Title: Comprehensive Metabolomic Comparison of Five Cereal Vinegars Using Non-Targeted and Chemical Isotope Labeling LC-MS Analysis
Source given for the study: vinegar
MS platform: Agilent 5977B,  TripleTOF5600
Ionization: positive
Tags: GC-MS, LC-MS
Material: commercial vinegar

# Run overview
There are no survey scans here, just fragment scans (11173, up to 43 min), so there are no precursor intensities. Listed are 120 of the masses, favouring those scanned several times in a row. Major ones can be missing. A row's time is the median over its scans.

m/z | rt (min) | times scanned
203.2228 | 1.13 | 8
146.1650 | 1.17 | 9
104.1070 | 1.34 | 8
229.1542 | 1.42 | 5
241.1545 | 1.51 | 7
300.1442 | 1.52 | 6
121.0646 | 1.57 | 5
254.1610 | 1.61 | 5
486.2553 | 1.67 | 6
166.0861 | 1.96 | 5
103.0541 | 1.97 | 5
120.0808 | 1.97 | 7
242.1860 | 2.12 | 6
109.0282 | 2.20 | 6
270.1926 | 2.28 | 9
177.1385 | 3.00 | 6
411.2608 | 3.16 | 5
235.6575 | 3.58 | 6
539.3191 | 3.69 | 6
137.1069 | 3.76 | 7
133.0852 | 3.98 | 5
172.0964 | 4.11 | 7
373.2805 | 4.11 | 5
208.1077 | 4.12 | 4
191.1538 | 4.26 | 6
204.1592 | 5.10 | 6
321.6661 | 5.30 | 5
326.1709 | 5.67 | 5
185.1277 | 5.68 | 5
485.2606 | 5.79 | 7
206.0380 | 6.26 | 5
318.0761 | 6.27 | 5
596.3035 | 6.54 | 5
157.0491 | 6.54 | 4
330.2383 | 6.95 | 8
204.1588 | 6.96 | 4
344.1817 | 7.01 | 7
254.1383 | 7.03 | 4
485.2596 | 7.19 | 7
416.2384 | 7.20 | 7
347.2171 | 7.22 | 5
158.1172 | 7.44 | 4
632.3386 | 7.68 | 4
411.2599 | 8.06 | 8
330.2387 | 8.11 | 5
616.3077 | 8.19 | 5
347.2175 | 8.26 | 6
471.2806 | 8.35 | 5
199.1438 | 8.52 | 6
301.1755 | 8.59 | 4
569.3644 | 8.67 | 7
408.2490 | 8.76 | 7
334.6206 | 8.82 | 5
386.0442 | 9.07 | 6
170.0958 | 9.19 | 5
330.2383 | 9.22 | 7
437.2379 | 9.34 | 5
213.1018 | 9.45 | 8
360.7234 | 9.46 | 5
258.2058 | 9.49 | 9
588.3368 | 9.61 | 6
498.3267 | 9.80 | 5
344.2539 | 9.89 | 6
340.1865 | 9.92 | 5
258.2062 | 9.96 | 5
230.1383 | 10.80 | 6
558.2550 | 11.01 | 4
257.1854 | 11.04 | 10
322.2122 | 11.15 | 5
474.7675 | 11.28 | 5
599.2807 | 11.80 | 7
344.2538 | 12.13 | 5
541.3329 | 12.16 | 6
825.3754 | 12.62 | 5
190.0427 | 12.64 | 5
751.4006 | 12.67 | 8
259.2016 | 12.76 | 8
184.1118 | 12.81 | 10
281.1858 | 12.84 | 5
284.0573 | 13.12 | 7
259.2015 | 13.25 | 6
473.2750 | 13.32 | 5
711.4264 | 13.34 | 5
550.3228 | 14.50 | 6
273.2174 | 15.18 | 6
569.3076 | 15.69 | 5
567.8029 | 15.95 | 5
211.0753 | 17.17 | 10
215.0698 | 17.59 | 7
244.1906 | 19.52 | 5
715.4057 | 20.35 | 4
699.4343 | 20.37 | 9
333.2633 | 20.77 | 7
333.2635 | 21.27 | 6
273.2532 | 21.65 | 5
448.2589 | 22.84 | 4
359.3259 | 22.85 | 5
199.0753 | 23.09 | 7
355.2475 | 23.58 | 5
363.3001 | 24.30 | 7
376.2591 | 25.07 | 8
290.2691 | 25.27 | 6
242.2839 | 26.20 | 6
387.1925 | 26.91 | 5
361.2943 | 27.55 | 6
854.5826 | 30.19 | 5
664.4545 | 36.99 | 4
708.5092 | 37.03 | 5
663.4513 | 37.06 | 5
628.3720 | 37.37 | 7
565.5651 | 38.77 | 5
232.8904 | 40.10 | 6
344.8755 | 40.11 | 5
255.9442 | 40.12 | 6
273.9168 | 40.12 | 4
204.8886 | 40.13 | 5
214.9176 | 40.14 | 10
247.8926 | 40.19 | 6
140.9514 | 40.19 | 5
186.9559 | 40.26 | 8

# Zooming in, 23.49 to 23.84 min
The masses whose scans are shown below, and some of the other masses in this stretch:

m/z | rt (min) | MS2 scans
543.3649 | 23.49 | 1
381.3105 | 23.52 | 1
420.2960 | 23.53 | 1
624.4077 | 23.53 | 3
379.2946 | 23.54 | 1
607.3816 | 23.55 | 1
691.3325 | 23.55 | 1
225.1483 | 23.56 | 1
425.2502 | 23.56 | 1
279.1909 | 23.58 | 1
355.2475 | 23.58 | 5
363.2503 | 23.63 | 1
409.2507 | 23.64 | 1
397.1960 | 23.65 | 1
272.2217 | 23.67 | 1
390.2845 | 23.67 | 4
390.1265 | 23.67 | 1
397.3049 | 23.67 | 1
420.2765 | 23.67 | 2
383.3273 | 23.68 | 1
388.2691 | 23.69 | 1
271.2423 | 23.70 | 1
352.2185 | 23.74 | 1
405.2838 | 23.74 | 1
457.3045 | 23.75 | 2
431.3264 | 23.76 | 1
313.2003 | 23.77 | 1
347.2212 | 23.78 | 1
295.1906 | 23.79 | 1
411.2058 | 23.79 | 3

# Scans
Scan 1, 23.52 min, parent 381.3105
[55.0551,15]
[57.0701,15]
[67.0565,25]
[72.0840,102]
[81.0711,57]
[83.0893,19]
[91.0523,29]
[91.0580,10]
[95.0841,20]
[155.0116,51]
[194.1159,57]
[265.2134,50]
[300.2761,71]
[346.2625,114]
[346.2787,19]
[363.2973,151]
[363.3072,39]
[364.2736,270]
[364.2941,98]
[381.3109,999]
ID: Fragments with one fitting formula: 81.0711 C6H9+, 57.0701 C4H9+, 55.0551 C4H7+. No formula scored well. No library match.

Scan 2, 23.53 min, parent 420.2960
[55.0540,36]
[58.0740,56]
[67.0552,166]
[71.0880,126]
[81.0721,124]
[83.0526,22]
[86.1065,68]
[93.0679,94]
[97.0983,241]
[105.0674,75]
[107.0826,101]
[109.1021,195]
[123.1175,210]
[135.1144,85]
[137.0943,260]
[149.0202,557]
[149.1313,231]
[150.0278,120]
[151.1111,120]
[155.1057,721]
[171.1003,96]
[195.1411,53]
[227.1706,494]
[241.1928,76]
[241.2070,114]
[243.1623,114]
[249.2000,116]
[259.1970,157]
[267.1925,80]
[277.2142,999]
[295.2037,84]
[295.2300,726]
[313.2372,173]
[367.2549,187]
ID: Fragments with one fitting formula: 123.1175 C9H15+, 109.1021 C8H13+, 67.0552 C5H7+. No formula scored well. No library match.

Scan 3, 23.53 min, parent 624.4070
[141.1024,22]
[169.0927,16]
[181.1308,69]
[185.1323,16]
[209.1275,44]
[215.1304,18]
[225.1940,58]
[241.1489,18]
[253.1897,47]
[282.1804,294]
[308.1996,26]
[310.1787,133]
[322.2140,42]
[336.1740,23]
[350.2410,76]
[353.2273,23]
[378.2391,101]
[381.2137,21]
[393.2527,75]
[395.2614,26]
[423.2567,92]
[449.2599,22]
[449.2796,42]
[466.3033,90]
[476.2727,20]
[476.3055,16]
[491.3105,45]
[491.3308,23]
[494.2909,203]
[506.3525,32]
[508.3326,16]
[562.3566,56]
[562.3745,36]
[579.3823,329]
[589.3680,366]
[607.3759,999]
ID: Tentative composition C30H54N7O7+. Another ion of the same compound would help confirm this.

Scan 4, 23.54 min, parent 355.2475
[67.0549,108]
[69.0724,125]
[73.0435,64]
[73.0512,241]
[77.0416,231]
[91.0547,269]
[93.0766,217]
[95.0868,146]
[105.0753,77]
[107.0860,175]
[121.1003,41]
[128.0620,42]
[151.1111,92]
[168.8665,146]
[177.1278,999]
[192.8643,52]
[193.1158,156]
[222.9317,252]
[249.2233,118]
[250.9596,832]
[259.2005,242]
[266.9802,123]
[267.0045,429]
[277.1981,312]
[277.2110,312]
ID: Likely formula C20H34O5 ([M+H]+, ion C20H35O5+). Some main peaks are unassigned, so the spectrum may be mixed.

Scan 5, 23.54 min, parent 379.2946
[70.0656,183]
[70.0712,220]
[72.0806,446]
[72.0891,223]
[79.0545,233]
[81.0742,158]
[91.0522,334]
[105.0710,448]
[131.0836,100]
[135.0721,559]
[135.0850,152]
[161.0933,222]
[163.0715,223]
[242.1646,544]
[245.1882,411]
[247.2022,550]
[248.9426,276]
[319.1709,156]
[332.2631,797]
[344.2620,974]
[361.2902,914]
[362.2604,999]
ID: Fragments with one fitting formula: 105.0710 C8H9+, 79.0545 C6H7+, 72.0806 C4H10N+, 70.0656 C4H8N+. No formula scored well. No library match.

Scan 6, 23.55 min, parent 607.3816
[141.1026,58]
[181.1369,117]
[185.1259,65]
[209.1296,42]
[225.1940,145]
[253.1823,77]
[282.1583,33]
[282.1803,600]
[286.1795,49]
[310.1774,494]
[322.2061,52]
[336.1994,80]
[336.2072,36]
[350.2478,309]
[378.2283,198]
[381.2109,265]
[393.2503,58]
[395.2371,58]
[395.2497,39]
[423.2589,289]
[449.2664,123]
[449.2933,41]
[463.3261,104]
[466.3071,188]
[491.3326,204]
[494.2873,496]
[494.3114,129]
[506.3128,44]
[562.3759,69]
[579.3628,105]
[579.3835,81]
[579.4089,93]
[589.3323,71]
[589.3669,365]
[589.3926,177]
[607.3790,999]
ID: Likely formula C30H50N6O7 ([M+H]+, ion C30H51N6O7+). (p = 0.74).
Assigned peaks:
m/z 141.1026 C7H13N2O+
m/z 209.1296 C11H17N2O2+
m/z 253.1823 C18H23N+•
m/z 286.1795 C18H24NO2+
m/z 310.1774 C15H24N3O4+
m/z 350.2478 C24H32NO+
m/z 378.2283 C21H32NO5+
m/z 393.2503 C20H33N4O4+
m/z 395.2497 C16H35N4O7+
m/z 466.3071 C28H40N3O3+
m/z 491.3326 C25H43N6O4+ (C5H8O3 lost)
m/z 494.2873 C25H40N3O7+ (C5H11N3 lost)
m/z 579.3628 C29H49N5O7+•
m/z 579.3835 C29H51N6O6+ (CO lost)
m/z 607.3790 C30H51N6O7+ (precursor)
Candidates for C30H50N6O7 [M+H]+, with the chance of each:
38% fusahexin, CC(C)CC1NC(=O)C(C)NC(=O)C(CC(C)C)NC(=O)C(CC(C)C)NC(=O)C2CCC3OC(C)C(NC1=O)C(=O)N32
62% not listed

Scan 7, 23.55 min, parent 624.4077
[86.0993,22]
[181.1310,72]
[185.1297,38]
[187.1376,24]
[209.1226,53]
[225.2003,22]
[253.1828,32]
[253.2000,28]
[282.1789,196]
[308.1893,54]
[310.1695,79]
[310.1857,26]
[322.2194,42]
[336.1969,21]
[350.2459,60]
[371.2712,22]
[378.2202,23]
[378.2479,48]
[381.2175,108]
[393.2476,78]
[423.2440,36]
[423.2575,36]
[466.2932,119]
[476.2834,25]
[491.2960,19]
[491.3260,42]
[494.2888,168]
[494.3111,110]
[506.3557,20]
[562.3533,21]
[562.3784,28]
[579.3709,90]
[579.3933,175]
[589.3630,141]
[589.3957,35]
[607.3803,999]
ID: Elutes with scan 6, and the two masses fit one molecule, C30H50N6O7, as [M+H]+ there and [M+NH4]+ here. So this ion is probably C30H54N7O7+.
Assigned peaks:
m/z 181.1310 C5H17N4O3+
m/z 381.2175 C20H31NO6+•
m/z 494.2888 C25H40N3O7+ (C5H14N4 lost)
m/z 607.3803 C30H51N6O7+ (NH3 lost)

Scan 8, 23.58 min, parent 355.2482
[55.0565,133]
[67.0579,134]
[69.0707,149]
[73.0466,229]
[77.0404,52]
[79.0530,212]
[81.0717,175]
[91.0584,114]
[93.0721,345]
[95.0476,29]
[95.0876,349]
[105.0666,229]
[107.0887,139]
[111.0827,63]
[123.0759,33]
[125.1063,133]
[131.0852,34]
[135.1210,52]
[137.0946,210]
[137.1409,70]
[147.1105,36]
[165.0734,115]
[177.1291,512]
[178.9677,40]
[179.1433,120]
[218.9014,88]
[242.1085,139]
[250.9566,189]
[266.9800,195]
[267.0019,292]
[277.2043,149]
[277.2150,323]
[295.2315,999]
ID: Tentative composition C20H35O5+. Some main peaks are unassigned, so the spectrum may be mixed.

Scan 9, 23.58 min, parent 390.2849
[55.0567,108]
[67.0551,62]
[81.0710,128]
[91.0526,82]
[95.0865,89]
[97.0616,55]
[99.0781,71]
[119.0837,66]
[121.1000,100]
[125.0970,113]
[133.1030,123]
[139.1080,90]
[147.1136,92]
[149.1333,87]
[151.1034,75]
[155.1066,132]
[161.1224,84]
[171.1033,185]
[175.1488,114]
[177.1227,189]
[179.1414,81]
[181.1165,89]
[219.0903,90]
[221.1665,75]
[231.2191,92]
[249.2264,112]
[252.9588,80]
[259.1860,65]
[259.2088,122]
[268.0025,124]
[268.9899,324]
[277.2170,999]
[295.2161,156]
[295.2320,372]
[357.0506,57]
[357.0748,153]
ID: Tentative composition C20H40NO6+. (p = 0.57).
Assigned peaks:
m/z 67.0551 C5H7+
m/z 81.0710 C6H9+
m/z 95.0865 C7H11+
m/z 125.0970 C8H13O+
m/z 149.1333 C11H17+
m/z 155.1066 C9H15O2+
m/z 171.1033 C12H13N+•
m/z 175.1488 C13H19+
m/z 277.2170 C18H29O2+
m/z 295.2161 C17H29NO3+•

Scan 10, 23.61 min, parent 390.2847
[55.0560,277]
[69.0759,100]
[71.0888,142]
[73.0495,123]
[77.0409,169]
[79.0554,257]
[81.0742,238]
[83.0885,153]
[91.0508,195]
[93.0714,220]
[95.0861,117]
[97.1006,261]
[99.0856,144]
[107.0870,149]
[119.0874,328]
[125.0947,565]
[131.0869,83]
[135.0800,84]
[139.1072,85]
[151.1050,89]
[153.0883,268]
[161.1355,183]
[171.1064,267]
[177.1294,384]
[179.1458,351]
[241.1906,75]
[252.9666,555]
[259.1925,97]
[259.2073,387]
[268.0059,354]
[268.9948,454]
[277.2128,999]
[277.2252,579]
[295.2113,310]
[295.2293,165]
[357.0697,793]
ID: Fragments with one fitting formula: 131.0869 C10H11+, 97.1006 C7H13+, 95.0861 C7H11+, 79.0554 C6H7+. No formula scored well. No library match.

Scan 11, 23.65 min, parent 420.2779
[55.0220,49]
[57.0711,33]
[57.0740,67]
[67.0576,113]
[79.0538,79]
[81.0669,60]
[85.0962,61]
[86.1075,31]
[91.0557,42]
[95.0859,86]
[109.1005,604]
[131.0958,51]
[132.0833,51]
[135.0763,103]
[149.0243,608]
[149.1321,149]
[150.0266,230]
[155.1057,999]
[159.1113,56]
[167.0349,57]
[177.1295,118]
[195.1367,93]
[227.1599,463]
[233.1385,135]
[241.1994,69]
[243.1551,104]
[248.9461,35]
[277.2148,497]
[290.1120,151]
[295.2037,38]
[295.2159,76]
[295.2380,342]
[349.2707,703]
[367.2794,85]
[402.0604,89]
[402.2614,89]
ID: Fragments with one fitting formula: 149.1321 C11H17+, 95.0859 C7H11+, 79.0538 C6H7+. No formula scored well. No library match.

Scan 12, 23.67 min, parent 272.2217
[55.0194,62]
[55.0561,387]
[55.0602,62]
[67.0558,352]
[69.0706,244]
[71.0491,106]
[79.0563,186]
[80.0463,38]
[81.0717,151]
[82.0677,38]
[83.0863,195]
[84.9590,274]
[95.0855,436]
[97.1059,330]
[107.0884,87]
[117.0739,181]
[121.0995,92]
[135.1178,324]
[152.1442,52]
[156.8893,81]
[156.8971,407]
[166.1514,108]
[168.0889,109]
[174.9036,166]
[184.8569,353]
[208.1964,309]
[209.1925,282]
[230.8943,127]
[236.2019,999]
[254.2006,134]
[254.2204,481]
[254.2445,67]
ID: Likely formula C15H29NO3 ([M+H]+, ion C15H30NO3+). Some main peaks are unassigned, so the spectrum may be mixed.

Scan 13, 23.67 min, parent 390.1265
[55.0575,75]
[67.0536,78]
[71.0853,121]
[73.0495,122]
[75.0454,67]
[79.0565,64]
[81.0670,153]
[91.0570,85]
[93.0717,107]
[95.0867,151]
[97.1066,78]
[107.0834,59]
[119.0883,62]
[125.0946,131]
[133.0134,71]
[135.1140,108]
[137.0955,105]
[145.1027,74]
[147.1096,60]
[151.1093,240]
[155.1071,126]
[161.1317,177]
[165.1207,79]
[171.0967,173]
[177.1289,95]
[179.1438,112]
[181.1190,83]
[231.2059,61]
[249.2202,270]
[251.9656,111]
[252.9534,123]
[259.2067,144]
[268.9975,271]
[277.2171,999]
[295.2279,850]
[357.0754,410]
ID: Fragments with one fitting formula: 95.0867 C7H11+, 71.0853 C5H11+. No formula scored well. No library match.

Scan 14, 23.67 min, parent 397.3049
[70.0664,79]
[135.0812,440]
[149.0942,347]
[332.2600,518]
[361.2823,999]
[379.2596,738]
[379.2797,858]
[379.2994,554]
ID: Tentative composition C22H41N2O4+. The call may need more than this one scan.

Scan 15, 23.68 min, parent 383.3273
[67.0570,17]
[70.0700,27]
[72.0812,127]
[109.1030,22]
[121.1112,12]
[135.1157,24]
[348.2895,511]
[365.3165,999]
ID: Likely formula C22H42N2O3 ([M+H]+, ion C22H43N2O3+). (p = 0.88).
Assigned peaks:
m/z 72.0812 C4H10N+
m/z 348.2895 C22H38NO2+ (H2O + NH3 lost)
m/z 365.3165 C22H41N2O2+ (H2O lost)

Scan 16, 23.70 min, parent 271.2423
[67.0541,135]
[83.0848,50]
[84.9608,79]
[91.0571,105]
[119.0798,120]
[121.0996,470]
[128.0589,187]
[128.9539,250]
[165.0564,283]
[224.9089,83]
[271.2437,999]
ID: Fragments with one fitting formula: 83.0848 C6H11+, 67.0541 C5H7+. No formula scored well. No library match.

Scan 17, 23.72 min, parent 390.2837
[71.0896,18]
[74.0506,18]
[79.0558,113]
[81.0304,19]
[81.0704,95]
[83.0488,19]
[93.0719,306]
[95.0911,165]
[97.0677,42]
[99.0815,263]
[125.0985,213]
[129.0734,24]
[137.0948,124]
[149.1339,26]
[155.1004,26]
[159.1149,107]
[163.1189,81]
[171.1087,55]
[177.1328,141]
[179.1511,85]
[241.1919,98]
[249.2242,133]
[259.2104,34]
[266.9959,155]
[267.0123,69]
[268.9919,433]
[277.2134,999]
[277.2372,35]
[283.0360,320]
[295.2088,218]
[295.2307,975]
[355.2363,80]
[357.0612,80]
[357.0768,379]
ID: Tentative composition C20H40NO6+. Some main peaks are unassigned, so the spectrum may be mixed.

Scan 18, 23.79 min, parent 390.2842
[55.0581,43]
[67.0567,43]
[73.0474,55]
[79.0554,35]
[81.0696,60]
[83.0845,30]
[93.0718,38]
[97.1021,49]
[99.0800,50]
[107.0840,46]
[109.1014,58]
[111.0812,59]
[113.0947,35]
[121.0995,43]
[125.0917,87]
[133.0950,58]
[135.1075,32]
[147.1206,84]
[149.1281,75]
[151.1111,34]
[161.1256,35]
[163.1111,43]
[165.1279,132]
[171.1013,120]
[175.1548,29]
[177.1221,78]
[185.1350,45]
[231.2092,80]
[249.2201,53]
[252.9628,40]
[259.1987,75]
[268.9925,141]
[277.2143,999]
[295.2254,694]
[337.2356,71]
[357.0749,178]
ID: Fragments with one fitting formula: 149.1281 C6H17N2O2+, 111.0812 C7H11O+, 109.1014 C8H13+, 81.0696 C6H9+. No formula scored well. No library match.

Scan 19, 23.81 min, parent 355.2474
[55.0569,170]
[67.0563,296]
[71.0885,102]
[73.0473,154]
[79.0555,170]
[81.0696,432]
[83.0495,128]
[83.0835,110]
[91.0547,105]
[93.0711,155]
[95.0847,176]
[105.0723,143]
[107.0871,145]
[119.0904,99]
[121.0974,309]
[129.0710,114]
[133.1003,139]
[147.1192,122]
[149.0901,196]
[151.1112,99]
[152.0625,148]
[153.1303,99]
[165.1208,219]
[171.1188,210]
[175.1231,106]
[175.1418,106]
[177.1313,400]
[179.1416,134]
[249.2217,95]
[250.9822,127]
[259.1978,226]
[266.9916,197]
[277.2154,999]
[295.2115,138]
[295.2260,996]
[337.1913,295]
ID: Ion formula C20H35O5+; adduct and structure open.

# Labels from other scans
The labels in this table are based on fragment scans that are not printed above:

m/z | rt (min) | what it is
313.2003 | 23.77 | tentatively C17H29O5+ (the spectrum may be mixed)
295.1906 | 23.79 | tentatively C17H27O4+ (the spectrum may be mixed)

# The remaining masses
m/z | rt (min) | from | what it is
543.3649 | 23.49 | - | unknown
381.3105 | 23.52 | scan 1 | unknown
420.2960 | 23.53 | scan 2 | unknown
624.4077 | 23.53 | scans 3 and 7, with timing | probably [M+NH4]+ of the molecule that gives 607.3816 (C30H50N6O7)
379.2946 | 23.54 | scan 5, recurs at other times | unknown (perhaps background, or a peak's tail)
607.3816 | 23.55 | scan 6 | probably C30H50N6O7 [M+H]+
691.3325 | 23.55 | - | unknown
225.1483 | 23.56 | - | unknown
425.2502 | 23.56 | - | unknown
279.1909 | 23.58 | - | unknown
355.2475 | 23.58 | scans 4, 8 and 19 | probably C20H34O5 [M+H]+ (the spectrum may be mixed)
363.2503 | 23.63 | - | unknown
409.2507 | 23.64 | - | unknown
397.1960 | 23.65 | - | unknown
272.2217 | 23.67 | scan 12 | probably C15H29NO3 [M+H]+ (the spectrum may be mixed)
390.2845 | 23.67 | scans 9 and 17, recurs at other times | tentatively C20H40NO6+ (perhaps background, or a peak's tail)
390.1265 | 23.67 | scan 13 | unknown
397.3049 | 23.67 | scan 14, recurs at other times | tentatively C22H41N2O4+ (perhaps background, or a peak's tail)
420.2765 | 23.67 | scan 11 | unknown
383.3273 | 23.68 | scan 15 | probably C22H42N2O3 [M+H]+
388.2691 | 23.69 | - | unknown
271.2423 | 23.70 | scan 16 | unknown
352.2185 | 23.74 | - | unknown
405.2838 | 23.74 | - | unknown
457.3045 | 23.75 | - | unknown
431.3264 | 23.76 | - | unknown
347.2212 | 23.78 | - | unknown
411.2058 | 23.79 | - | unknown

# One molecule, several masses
- At 23.55 min, 2 masses probably come from one molecule, C30H50N6O7: 607.3816 [M+H]+ and 624.4077 [M+NH4]+.